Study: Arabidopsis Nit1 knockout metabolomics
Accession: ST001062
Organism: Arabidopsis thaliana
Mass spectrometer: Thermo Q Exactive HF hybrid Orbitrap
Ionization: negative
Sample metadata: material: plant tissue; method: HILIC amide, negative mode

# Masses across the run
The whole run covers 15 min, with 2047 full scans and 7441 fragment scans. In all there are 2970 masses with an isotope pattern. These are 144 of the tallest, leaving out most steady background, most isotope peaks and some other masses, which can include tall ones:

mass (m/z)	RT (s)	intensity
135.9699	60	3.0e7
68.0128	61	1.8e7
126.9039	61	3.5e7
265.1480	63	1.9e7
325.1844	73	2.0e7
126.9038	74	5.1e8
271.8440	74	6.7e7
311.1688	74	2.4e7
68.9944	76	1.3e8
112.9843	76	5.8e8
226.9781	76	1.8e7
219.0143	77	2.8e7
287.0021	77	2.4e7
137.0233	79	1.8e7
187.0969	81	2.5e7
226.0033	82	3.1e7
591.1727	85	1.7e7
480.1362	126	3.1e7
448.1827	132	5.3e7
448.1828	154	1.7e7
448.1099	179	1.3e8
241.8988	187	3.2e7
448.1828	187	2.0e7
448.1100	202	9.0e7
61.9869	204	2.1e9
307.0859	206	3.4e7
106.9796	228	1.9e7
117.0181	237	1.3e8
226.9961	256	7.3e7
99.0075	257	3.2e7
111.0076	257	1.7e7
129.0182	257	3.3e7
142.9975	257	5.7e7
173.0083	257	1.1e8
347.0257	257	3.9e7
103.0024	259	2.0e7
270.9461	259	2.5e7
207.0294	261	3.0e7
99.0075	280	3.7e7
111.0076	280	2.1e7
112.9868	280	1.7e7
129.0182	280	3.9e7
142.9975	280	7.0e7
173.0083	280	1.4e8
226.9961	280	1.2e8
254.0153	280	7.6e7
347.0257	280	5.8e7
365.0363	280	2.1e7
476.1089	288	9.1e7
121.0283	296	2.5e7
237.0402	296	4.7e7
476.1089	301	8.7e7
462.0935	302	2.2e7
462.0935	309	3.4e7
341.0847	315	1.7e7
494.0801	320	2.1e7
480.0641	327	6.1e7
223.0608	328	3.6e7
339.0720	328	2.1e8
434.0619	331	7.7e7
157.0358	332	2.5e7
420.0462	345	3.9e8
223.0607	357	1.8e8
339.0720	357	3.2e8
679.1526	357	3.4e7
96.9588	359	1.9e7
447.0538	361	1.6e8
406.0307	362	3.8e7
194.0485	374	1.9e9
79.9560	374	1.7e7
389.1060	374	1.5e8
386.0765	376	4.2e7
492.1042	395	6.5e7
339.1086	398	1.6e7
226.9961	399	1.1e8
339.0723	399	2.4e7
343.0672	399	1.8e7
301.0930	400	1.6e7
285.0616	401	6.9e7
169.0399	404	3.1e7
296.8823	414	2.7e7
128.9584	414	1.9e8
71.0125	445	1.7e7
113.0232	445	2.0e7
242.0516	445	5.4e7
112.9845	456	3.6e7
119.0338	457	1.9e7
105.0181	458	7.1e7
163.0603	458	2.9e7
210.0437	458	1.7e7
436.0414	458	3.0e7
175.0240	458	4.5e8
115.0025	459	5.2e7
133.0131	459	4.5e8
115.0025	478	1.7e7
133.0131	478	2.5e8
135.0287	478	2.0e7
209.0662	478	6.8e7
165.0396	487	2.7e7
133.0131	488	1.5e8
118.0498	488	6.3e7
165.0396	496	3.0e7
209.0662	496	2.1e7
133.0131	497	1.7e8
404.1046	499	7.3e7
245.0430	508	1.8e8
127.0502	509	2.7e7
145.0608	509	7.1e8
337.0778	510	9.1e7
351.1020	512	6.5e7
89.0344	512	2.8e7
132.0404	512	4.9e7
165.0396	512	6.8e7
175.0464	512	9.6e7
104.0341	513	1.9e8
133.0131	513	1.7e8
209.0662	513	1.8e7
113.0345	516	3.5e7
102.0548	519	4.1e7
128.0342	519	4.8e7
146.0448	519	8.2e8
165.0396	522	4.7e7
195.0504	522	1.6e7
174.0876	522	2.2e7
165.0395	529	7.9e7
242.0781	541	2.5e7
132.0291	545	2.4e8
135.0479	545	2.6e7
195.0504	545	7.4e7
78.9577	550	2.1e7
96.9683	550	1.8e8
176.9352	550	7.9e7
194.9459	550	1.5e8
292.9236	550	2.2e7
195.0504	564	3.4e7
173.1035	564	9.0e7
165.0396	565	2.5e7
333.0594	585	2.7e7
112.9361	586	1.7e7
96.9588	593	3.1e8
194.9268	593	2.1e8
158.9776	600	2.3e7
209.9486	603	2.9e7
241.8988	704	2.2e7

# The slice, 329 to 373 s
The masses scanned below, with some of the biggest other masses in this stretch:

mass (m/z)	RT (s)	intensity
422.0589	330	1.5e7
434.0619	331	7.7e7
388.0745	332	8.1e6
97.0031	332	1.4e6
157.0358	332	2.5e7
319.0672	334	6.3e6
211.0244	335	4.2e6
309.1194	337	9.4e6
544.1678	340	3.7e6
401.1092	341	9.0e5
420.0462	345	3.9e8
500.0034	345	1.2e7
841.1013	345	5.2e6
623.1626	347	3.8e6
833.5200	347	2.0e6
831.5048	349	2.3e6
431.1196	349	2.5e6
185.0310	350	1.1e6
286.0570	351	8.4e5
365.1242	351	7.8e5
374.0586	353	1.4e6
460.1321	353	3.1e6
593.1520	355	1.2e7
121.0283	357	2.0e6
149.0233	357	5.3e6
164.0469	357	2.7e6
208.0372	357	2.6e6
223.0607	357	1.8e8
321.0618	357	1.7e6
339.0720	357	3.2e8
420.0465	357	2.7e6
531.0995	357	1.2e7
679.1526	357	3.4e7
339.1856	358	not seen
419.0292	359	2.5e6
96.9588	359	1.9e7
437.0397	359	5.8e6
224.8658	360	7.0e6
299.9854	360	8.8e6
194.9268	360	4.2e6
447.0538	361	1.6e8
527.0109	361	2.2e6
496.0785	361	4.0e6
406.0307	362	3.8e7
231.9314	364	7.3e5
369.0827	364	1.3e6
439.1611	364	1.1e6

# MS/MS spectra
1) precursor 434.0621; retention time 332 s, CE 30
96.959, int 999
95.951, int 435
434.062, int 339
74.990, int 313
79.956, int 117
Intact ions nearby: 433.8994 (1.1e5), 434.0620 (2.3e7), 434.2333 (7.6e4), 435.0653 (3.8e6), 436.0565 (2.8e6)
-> Composition C13H24NO9S3-; not identified further. Confidence 0.99. Class: Organooxygen compounds.
Peaks:
74.990 C2H3OS-
96.959 HO4S-
434.062 precursor

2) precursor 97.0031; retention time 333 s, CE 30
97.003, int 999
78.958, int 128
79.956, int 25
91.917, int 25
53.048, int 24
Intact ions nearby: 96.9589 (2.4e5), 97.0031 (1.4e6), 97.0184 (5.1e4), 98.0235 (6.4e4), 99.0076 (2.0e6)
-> Likely inorganic or metal-containing ion. Confidence 0.65.

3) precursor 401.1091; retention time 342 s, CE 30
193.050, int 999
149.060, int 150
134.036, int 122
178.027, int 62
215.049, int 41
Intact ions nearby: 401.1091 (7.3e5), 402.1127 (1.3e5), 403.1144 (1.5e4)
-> Composition C17H21O11-; not identified further. Confidence 1.00.
Peaks:
149.060 C9H9O2-
193.050 C10H9O4-

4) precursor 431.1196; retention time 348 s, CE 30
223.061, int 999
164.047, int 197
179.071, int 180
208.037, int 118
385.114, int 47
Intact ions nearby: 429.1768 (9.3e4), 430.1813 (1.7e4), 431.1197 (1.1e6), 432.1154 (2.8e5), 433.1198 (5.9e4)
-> Composition C18H23O12-; not identified further. Confidence 1.00. Class: Organooxygen compounds.
Peaks:
179.071 C10H11O3-
223.061 C11H11O5-
385.114 C17H21O10- loss of CH2O2

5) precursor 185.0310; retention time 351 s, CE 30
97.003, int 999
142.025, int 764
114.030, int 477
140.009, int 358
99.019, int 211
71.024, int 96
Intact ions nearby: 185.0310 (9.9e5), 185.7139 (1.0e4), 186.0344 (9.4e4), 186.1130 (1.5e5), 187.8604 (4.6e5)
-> Tentative composition C5H5N4O4-. Confidence 0.80.
Peaks:
71.024 C2H3N2O-
97.003 C3HN2O2- loss of C2H4N2O2
99.019 C3H3N2O2- loss of C2H2N2O2
114.030 C3H4N3O2- loss of C2HNO2
140.009 C4H2N3O3- loss of CH3NO
142.025 C4H4N3O3- loss of HNCO

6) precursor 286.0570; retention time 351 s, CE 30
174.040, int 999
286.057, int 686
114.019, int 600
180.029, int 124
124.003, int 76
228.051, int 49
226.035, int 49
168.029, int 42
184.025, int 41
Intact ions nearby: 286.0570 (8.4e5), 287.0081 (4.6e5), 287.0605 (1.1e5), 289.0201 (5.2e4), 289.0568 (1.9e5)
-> Formula candidates: C11H12NO8-, score 0.85. The first would be C11H13NO8 as [M-H]-. Assuming C11H12NO8-: fragments: 228.051 C9H10NO6-, 226.035 C9H8NO6-, 184.025 C7H6NO5-, 180.029 C8H6NO4-, 174.040 C6H8NO5-, 168.029 C7H6NO4-, 114.019 C4H4NO3-.

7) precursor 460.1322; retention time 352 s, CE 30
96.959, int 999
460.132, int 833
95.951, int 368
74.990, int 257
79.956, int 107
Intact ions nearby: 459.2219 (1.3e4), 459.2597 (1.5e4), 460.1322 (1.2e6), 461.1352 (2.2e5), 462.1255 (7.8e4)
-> Ion C16H30NO10S2-, likely [M-H]- of C16H31NO10S2; structure open. Confidence 0.93. Class: Organooxygen compounds.
Possible structures for C16H31NO10S2 [M-H]- (probability):
0.05 O=S(=O)(O)ON=C(CCCCCCCCCO)SC1OC(CO)C(O)C(O)C1O (in silico)
0.04 CCCC(O)CCCCCC(=NOS(=O)(=O)O)SC1OC(CO)C(O)C(O)C1O (in silico)
0.03 CCC(O)CCCCCCC(=NOS(=O)(=O)O)SC1OC(CO)C(O)C(O)C1O (in silico)
0.03 CC(O)CCCCCCCC(=NOS(=O)(=O)O)SC1OC(CO)C(O)C(O)C1O (in silico)
0.85 something else
Peaks:
74.990 C2H3OS-
96.959 HO4S-
460.132 precursor

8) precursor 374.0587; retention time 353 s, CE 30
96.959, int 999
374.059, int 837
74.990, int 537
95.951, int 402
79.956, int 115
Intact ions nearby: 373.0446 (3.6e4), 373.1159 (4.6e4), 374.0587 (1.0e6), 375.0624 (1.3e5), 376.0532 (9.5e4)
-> Ion C11H20NO9S2-, likely [M-H]- of C11H21NO9S2; structure open. Confidence 1.00. Class: Organooxygen compounds.
Possible structures for C11H21NO9S2 [M-H]- (probability):
0.13 CCC(C)C(=NOS(=O)(=O)O)SC1OC(CO)C(O)C(O)C1O
0.11 Butyl glucosinolate, CCCCC(=NOS(=O)(=O)O)SC1OC(CO)C(O)C(O)C1O
0.03 2-Methylpropyl glucosinolate, CC(C)CC(=NOS(=O)(=O)O)SC1OC(CO)C(O)C(O)C1O
0.73 something else
Peaks:
74.990 C2H3OS-
96.959 HO4S-
374.059 precursor

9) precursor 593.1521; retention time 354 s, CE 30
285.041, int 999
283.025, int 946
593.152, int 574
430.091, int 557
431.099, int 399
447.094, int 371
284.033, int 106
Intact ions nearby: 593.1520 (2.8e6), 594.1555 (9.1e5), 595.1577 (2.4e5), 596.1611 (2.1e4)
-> [M-H]-, C27H30O15, CC1OC(Oc2cc(O)c3c(=O)c(OC4OC(CO)C(O)C(O)C4O)c(-c4ccc(O)cc4)oc3c2)C(O)C(O)C1O, Kaempferol-3-O-glucoside-7-O-rhamnoside [level 2] A positional isomer or stereoisomer could give the same spectrum. Compound class: Phenylpropanoids and polyketides > Flavonoids.
Peaks:
285.041 C15H9O6-
593.152 precursor

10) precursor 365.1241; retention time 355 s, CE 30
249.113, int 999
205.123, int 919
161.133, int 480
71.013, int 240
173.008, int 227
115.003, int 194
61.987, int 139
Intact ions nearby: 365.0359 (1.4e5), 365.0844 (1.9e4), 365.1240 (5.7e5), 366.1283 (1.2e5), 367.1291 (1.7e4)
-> Composition C18H21O8-; not identified further. Confidence 0.91.
Peaks:
71.013 C3H3O2-
115.003 C4H3O4-
161.133 C12H17-
173.008 C6H5O6-
205.123 C13H17O2-
249.113 C14H17O4-

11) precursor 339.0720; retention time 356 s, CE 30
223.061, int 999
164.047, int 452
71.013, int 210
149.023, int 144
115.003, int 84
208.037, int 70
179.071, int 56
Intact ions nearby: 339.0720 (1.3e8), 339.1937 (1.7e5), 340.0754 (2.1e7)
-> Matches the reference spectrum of Sinapoyl malate. Formula C15H16O9, ion [M-H]-, structure Oc1c(OC)cc(C=CC(=O)OC(CC(=O)O)C(=O)O)cc1OC. Belongs to Cinnamic acids and derivatives.
Peaks:
71.013 C3H3O2-
115.003 C4H3O4- (*C(CC(=O)O)C(=O)O)
149.023 C8H5O3-
179.071 C10H11O3- (*C=Cc1cc(OC)c(O)c(OC)c1)
223.061 C11H11O5- (*OC(=O)C=Cc1cc(OC)c(O)c(OC)c1)

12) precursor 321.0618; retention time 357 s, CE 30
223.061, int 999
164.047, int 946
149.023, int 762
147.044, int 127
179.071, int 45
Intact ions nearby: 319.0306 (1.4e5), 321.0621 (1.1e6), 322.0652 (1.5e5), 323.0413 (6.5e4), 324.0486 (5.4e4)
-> Comes out with scan 11, and together they fit one molecule, C15H16O9, as [M-H]- there and [M-H-H2O]- here. That would make the ion C15H13O8-.
Possible structures (probability):
0.15 Sinapoyl malate, COc1cc(C=CC(=O)OC(CC(=O)O)C(=O)O)cc(OC)c1O as [M-H-H2O]-
0.15 COc1cc(C=CC(=O)O)cc(OC)c1OC(=O)C=CC(=O)O as [M-H]- (in silico)
0.70 something else
Peaks:
147.044 C9H7O2-
149.023 C8H5O3-
223.061 C11H11O5- loss of C4H2O3

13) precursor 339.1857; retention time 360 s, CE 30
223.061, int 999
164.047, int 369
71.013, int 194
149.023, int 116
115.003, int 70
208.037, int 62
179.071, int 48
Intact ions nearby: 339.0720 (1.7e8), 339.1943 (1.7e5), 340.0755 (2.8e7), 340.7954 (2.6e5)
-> By mass alone: 115.003 C4H3O4-, 71.013 C3H3O2-. Formula candidates: C15H31O6S-, score 0.37.

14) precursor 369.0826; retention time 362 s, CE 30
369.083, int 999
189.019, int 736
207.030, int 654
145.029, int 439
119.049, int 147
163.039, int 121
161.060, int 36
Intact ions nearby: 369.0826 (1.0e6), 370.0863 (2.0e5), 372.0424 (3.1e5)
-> Ion C16H17O10-, likely [M-H]- of C16H18O10; structure open. Confidence 0.99.
Peaks:
119.049 C8H7O-
145.029 C9H5O2-
161.060 C10H9O2-
163.039 C9H7O3-
207.030 C10H7O5-
369.083 precursor

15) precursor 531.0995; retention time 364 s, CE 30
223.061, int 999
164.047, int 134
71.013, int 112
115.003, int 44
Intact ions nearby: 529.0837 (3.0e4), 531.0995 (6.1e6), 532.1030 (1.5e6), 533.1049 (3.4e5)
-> Formula candidates: C21H23O16-, score 0.70; C22H27O11S2-, score 0.09. The first would be C21H24O16 as [M-H]-. Assuming C21H23O16-: assigned product ions: 223.061 C11H11O5-, 115.003 C4H3O4-, 71.013 C3H3O2-.

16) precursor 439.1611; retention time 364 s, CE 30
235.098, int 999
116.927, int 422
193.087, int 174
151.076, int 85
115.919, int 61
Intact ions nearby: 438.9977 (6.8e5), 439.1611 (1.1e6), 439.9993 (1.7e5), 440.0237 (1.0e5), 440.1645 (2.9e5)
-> Ion C21H27O10-, likely [M-H]- of C21H28O10; structure open. Confidence 0.87.
Peaks:
151.076 C9H11O2-
193.087 C11H13O3-
235.098 C13H15O4-

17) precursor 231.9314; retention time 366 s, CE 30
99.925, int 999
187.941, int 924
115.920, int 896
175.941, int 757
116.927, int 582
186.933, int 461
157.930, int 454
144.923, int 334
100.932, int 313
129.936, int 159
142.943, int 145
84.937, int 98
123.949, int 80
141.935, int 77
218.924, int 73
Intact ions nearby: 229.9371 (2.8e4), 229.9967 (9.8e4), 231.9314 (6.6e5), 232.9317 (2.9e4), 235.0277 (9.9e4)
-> Likely inorganic or metal-containing ion. Confidence 0.80.

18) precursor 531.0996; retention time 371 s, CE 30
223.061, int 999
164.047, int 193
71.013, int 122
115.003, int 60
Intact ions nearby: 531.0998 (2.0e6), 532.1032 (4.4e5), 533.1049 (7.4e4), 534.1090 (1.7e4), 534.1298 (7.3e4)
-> Formula candidates: C21H23O16-, score 0.71; C22H27O11S2-, score 0.09. The first would be C21H24O16 as [M-H]-. Assuming C21H23O16-: peaks explained: 223.061 C11H11O5-, 115.003 C4H3O4-, 71.013 C3H3O2-.

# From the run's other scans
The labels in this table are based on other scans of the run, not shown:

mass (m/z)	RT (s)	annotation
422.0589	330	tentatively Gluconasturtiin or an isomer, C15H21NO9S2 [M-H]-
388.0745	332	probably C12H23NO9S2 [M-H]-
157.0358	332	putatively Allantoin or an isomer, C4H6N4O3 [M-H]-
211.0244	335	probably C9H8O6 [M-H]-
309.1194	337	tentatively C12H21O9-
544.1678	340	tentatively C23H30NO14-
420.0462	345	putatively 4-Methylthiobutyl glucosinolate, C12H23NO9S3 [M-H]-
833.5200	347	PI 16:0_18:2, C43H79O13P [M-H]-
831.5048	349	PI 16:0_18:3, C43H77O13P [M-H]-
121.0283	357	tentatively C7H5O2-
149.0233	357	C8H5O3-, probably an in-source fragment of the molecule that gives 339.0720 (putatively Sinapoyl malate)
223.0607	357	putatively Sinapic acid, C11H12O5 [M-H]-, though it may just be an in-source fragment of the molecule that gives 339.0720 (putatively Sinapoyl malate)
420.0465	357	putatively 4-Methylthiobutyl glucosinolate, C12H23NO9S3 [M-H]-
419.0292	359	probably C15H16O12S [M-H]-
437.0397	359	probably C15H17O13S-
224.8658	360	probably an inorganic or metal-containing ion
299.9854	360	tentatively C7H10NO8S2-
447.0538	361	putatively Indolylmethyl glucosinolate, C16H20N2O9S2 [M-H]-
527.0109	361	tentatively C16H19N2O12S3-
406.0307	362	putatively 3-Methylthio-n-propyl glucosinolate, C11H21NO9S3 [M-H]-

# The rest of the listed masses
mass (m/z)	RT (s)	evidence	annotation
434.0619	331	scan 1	C13H24NO9S3-
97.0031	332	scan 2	probably an inorganic or metal-containing ion
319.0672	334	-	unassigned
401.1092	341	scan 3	C17H21O11-
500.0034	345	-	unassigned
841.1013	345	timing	probably [2M-H]- of the molecule that gives 420.0462 (putatively 4-Methylthiobutyl glucosinolate)
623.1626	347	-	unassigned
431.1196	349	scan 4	C18H23O12-
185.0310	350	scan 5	tentatively C5H5N4O4-
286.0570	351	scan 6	unassigned
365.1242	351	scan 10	C18H21O8-
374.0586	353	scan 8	probably C11H21NO9S2 [M-H]-
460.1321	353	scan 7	probably C16H31NO10S2 [M-H]-
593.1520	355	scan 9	putatively Kaempferol-3-O-glucoside-7-O-rhamnoside or an isomer, C27H30O15 [M-H]-
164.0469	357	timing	probably an in-source fragment of the molecule that gives 339.0720 (putatively Sinapoyl malate)
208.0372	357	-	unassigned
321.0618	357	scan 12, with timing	probably [M-H-H2O]- of the molecule that gives 339.0720 (putatively Sinapoyl malate)
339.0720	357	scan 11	putatively Sinapoyl malate, C15H16O9 [M-H]-
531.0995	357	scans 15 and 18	unassigned
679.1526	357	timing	probably [2M-H]- of the molecule that gives 339.0720 (putatively Sinapoyl malate)
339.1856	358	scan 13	unassigned
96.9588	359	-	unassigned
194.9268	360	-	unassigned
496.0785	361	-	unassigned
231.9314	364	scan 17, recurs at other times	probably an inorganic or metal-containing ion (perhaps background, or a peak's tail)
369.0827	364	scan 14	probably C16H18O10 [M-H]-
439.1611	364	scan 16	probably C21H28O10 [M-H]-

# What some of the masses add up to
- At 345 s, 2 masses probably come from one molecule, putatively 4-Methylthiobutyl glucosinolate (C12H23NO9S3): 420.0462 [M-H]- and 841.1013 [2M-H]-.
- At 357 s, 5 masses probably come from one molecule, putatively Sinapoyl malate (C15H16O9): 339.0720 [M-H]-, 321.0618 [M-H-H2O]-, 679.1526 [2M-H]-, 149.0233 fragment and 164.0469 fragment.